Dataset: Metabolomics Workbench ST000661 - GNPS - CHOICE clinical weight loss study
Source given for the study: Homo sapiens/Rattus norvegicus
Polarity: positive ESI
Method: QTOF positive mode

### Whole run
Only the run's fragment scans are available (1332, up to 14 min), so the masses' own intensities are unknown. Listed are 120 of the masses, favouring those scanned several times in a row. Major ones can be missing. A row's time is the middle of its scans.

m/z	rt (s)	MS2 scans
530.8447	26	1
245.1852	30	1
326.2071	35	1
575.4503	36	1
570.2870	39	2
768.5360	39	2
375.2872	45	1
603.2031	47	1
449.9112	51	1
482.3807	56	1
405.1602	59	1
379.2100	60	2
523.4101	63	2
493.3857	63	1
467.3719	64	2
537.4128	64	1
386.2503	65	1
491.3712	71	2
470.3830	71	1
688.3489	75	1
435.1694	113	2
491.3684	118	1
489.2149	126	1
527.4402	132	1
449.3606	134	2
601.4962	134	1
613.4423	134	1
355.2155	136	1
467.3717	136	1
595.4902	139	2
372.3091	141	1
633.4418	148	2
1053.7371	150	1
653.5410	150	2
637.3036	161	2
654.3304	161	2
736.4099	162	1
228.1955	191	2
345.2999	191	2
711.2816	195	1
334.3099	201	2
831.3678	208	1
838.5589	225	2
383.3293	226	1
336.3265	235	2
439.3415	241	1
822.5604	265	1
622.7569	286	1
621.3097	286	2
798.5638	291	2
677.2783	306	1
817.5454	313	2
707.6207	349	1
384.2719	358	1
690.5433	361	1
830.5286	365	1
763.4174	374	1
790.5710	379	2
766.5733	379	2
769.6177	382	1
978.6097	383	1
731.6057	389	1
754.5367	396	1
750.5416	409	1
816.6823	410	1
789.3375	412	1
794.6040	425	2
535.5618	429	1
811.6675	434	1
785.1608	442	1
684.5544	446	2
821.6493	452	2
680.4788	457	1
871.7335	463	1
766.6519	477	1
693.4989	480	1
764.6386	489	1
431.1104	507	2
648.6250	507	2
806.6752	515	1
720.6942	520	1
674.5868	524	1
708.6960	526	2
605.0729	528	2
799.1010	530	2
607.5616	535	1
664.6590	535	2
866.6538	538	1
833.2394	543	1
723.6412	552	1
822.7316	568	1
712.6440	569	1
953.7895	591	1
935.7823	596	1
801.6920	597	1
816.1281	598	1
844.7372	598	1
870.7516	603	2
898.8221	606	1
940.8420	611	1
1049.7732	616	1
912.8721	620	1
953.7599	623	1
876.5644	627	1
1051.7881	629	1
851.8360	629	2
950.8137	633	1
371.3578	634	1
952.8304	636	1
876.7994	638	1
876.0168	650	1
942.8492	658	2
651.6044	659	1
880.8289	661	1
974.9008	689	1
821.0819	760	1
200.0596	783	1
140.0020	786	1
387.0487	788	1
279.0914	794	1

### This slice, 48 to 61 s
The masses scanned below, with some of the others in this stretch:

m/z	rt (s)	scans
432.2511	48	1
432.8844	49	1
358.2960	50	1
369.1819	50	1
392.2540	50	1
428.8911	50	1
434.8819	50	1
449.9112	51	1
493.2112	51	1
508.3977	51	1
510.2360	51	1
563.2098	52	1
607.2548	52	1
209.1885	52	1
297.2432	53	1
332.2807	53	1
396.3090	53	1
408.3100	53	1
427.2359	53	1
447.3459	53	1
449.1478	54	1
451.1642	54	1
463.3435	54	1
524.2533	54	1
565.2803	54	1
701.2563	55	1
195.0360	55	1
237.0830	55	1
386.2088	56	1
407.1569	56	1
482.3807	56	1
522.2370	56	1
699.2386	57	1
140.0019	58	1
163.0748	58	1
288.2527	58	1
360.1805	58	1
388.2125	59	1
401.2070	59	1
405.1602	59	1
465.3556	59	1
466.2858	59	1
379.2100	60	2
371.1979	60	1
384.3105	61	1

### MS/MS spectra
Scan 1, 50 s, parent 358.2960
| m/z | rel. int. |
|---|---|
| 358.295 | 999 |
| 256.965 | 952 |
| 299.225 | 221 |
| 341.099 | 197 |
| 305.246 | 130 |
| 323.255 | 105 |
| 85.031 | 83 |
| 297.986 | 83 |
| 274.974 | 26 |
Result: Best ion formula, uncertain: C20H40NO4+. A better scan would help confirm this. Much of the strong signal is not assigned to this ion.

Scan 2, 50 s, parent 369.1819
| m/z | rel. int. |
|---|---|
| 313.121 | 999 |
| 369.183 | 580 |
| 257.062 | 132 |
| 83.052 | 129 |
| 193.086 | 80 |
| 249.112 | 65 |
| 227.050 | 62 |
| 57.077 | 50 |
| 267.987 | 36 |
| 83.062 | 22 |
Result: Neutral losses: C4H8 to 313.121. Best ion formula, uncertain: C21H25N2O4+. A better scan would help confirm this.

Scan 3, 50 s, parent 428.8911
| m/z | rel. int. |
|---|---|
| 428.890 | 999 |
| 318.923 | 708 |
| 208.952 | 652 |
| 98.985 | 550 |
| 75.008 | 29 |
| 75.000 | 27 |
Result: Likely formula C9H15Cl6O4P ([M+H]+, ion C9H16Cl6O4P+).

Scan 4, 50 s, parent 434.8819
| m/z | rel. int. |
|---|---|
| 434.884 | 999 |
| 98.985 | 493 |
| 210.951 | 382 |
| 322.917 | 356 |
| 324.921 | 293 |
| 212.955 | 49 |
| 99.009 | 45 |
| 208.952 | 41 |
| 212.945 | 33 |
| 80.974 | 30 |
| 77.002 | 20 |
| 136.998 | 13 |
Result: Likely inorganic or metal-containing ion. Confidence 0.80.

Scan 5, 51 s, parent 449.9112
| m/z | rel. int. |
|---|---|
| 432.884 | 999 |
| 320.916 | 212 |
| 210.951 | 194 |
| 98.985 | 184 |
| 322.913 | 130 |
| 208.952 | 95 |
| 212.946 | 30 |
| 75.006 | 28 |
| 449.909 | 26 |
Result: Likely inorganic or metal-containing ion. Confidence 0.80.

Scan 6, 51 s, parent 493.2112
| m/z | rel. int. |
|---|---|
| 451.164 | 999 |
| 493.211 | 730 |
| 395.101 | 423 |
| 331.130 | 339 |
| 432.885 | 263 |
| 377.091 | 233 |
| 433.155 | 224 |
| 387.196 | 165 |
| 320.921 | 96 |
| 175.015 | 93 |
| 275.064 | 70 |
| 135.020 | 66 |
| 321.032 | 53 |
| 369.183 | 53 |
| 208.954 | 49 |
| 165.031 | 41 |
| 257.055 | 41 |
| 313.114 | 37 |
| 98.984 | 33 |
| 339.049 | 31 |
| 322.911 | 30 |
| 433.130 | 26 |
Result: Neutral losses: C3H6 to 451.164. Best ion formula, uncertain: C22H39O8P2+. This ion alone may not settle the call. Confidence 0.84.

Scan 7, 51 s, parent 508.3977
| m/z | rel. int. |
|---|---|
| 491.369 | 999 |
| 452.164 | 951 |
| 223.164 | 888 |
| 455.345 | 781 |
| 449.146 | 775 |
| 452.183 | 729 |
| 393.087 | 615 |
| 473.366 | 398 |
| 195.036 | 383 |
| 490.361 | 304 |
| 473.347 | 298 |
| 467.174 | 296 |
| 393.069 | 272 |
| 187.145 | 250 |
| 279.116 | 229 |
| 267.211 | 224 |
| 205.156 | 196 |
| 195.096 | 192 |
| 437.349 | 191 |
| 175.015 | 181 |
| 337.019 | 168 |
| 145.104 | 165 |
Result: Best ion formula, uncertain: C30H54NO5+.

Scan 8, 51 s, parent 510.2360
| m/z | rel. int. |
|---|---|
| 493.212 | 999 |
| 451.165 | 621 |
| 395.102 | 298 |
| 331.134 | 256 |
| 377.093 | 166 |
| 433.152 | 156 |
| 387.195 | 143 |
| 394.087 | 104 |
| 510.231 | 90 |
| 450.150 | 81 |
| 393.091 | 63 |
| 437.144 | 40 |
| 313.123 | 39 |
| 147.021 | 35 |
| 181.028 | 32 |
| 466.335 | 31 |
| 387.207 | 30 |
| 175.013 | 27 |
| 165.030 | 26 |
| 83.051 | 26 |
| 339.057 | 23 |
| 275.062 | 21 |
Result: Neutral losses: NH3 to 493.212, C3H9N to 451.165. Likely formula C22H38O8P2 ([M+NH4]+, ion C22H42NO8P2+). Confidence 0.81.

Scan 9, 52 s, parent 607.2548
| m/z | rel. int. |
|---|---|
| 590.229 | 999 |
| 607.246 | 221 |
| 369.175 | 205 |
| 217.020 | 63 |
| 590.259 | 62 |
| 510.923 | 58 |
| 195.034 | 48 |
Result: Neutral losses: NH3 to 590.229. Ranked ion formulas (unconfirmed): C30H40N4NaO6S+, score 0.21.

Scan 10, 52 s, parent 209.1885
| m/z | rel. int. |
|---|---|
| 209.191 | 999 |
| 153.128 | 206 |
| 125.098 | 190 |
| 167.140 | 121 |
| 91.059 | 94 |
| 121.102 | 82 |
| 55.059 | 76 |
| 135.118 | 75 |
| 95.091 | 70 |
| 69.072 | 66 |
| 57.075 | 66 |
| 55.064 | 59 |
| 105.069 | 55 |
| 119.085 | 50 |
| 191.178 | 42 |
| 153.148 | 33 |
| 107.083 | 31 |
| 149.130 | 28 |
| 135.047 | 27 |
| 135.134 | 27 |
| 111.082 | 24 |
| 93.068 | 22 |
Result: Neutral losses: H2O to 191.178. Composition C14H25O+; not identified further. A better scan would help confirm this.

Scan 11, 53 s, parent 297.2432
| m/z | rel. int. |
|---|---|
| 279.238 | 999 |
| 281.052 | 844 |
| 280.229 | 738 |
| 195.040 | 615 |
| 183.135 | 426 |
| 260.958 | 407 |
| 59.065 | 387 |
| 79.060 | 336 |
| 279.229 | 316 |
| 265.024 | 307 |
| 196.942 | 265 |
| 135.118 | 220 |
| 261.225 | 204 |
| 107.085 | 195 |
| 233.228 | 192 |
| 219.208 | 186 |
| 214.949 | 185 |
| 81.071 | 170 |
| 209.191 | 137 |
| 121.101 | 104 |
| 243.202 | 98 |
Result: Neutral losses: CH2O2 + H2O to 233.228. Small ions: 121.101 C9H13+, 107.085 C8H11+.

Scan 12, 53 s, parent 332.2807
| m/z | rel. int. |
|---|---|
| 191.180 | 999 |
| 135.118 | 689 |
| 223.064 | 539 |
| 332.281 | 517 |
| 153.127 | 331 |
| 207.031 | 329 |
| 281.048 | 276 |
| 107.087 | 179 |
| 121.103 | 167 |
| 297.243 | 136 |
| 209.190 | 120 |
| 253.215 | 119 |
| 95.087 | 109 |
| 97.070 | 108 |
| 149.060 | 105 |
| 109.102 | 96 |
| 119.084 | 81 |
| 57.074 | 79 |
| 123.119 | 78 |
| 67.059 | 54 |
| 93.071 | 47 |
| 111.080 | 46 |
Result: Composition C18H38NO4+; not identified further. A better scan would help confirm this. Much of the strong signal is not assigned to this ion.

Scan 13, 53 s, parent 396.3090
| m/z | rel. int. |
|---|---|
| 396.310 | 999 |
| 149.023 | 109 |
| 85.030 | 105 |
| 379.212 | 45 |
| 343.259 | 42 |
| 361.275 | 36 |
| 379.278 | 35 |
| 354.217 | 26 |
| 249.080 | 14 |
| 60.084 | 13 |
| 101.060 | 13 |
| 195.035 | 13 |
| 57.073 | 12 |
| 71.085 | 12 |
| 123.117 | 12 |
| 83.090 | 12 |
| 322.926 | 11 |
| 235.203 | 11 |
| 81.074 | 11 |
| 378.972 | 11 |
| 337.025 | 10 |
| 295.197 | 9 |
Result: Best ion formula, uncertain: C23H42NO4+.

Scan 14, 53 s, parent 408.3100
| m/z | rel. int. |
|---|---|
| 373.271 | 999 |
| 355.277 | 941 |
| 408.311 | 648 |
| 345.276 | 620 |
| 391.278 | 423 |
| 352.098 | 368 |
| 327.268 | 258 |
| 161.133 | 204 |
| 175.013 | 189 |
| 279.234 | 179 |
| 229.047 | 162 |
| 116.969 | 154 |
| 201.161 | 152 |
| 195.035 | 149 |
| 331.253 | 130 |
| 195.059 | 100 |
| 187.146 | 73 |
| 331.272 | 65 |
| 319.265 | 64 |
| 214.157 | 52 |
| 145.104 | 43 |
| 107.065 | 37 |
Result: Fragment formulas: 327.268 C23H35O+, 319.265 C21H35O2+, 161.133 C12H17+. Best ion formula, uncertain: C24H42NO4+.

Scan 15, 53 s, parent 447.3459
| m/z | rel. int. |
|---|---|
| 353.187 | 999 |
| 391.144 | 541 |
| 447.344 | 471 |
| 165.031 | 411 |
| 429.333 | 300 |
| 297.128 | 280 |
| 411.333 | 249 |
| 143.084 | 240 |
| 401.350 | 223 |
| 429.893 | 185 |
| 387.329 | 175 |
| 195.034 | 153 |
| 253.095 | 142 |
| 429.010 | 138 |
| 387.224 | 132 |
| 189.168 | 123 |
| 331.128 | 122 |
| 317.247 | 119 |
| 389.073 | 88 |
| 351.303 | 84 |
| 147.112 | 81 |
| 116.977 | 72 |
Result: Best ion formula, uncertain: C28H47O4+. A better scan would help confirm this.

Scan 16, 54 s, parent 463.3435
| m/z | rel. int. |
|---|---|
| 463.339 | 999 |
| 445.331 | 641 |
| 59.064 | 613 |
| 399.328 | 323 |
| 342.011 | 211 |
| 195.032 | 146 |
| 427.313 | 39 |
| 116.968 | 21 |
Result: Neutral losses: CH2O2 + H2O to 399.328. Best ion formula, uncertain: C28H47O5+. A better scan would help confirm this.

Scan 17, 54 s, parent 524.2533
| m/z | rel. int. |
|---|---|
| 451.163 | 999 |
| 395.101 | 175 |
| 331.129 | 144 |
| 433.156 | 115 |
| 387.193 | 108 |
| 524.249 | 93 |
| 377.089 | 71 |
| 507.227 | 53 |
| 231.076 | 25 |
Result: Unknown.

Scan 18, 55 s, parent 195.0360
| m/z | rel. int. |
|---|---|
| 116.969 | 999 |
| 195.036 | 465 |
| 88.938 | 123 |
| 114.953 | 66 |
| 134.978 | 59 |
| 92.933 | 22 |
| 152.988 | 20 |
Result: Likely inorganic or metal-containing ion. Confidence 0.80.

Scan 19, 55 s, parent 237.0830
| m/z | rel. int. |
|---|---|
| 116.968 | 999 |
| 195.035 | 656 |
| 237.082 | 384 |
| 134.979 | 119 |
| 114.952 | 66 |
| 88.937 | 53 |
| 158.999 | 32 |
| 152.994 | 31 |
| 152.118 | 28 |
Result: Likely inorganic or metal-containing ion. Confidence 0.93.

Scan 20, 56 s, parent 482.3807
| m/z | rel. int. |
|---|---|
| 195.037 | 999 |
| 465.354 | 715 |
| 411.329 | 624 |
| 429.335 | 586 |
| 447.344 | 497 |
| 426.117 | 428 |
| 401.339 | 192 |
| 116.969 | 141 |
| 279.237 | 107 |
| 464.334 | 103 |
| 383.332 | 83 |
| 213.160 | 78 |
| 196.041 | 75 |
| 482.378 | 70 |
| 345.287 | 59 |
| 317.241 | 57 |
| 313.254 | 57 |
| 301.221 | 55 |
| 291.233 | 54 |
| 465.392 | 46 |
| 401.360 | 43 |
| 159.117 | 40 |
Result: Neutral losses: NH3 to 465.354, H2O + NH3 to 447.344.

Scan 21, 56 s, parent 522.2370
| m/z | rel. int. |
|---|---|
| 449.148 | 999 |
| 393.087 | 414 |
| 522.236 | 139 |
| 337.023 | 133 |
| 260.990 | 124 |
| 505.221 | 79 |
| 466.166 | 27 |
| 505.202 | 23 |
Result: Ranked ion formulas (unconfirmed): C32H32N3O4+, score 0.24; C23H40NO10S+, score 0.08.

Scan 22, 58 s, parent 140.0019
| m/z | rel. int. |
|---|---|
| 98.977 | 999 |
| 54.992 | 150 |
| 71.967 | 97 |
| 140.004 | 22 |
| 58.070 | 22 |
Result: Likely inorganic or metal-containing ion. Confidence 0.80.

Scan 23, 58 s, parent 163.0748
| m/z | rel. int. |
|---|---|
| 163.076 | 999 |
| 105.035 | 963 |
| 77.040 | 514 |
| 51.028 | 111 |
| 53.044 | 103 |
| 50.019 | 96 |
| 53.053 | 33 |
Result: Composition C10H11O2+; not identified further. A better scan would help confirm this.

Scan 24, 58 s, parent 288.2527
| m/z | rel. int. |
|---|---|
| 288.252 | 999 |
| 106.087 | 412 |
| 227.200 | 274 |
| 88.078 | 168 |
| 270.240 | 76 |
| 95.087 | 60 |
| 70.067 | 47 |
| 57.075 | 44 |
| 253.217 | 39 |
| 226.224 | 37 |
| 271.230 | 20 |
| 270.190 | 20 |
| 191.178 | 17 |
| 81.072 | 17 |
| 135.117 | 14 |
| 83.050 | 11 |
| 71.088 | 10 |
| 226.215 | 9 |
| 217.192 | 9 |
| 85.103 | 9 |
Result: Composition C16H34NO3+; not identified further. A better scan would help confirm this. Confidence 0.93.

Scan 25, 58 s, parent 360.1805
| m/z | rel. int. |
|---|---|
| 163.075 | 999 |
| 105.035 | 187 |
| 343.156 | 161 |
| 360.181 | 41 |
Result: Neutral losses: NH3 to 343.156. Tentatively Di(propylene glycol) dibenzoate, CC(COCC(C)OC(=O)c1ccccc1)OC(=O)c1ccccc1 or a related isomer (C20H22O5, [M+NH4]+). Confidence 0.64.
Ranked candidates for C20H22O5 [M+NH4]+:
  Di(propylene glycol) dibenzoate, CC(COCC(C)OC(=O)c1ccccc1)OC(=O)c1ccccc1, p=0.29
  2-(2-benzoyloxypropoxy)propyl benzoate, CC(COC(=O)c1ccccc1)OCC(C)OC(=O)c1ccccc1, p=0.10
  2-(1-benzoyloxypropan-2-yloxy)propyl benzoate, CC(COC(=O)c1ccccc1)OC(C)COC(=O)c1ccccc1, p=0.08
  3-(3-benzoyloxypropoxy)propyl benzoate, O=C(OCCCOCCCOC(=O)c1ccccc1)c1ccccc1, p=0.07
  not listed, p=0.46

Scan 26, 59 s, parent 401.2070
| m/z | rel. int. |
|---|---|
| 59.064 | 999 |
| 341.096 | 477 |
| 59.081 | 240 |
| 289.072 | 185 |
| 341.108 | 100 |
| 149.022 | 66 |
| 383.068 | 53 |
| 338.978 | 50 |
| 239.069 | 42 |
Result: Best ion formula, uncertain: C22H29N2O5+. This ion alone may not settle the call.

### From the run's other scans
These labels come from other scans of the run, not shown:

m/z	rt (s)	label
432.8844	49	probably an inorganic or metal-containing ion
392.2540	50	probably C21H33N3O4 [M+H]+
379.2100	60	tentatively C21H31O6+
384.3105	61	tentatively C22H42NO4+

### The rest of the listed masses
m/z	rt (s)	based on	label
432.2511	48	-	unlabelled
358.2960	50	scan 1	tentatively C20H40NO4+ (the spectrum may be mixed)
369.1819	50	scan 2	tentatively C21H25N2O4+
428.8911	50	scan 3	probably C9H15Cl6O4P [M+H]+
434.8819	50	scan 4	probably an inorganic or metal-containing ion
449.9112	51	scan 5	probably an inorganic or metal-containing ion
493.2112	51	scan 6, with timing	probably [M+H]+ of the molecule that gives 510.2360 (C22H38O8P2)
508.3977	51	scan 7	tentatively C30H54NO5+
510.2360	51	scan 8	probably C22H38O8P2 [M+NH4]+
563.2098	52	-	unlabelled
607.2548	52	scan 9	unlabelled
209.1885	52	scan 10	probably C14H25O+
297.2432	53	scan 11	unlabelled
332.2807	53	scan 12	probably C18H38NO4+ (the spectrum may be mixed)
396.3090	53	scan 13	tentatively C23H42NO4+
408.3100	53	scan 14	tentatively C24H42NO4+
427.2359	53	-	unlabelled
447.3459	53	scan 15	tentatively C28H47O4+
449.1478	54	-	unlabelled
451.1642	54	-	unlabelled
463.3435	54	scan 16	tentatively C28H47O5+
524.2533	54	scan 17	unlabelled
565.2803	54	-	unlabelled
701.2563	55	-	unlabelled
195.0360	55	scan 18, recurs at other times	probably an inorganic or metal-containing ion (perhaps background, or a peak's tail)
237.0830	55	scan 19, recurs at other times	probably an inorganic or metal-containing ion (perhaps background, or a peak's tail)
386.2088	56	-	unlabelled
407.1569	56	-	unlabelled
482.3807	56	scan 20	unlabelled
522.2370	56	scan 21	unlabelled
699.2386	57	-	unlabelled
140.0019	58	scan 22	probably an inorganic or metal-containing ion
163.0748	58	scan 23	probably C10H11O2+
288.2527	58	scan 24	probably C16H34NO3+
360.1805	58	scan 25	tentatively Di(propylene glycol) dibenzoate or an isomer, C20H22O5 [M+NH4]+, usually a lab contaminant
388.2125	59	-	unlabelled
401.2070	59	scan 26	tentatively C22H29N2O5+
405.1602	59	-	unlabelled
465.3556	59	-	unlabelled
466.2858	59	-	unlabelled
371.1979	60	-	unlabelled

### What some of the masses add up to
- At 51 s, 2 masses probably come from one molecule, C22H38O8P2: 510.2360 [M+NH4]+ and 493.2112 [M+H]+.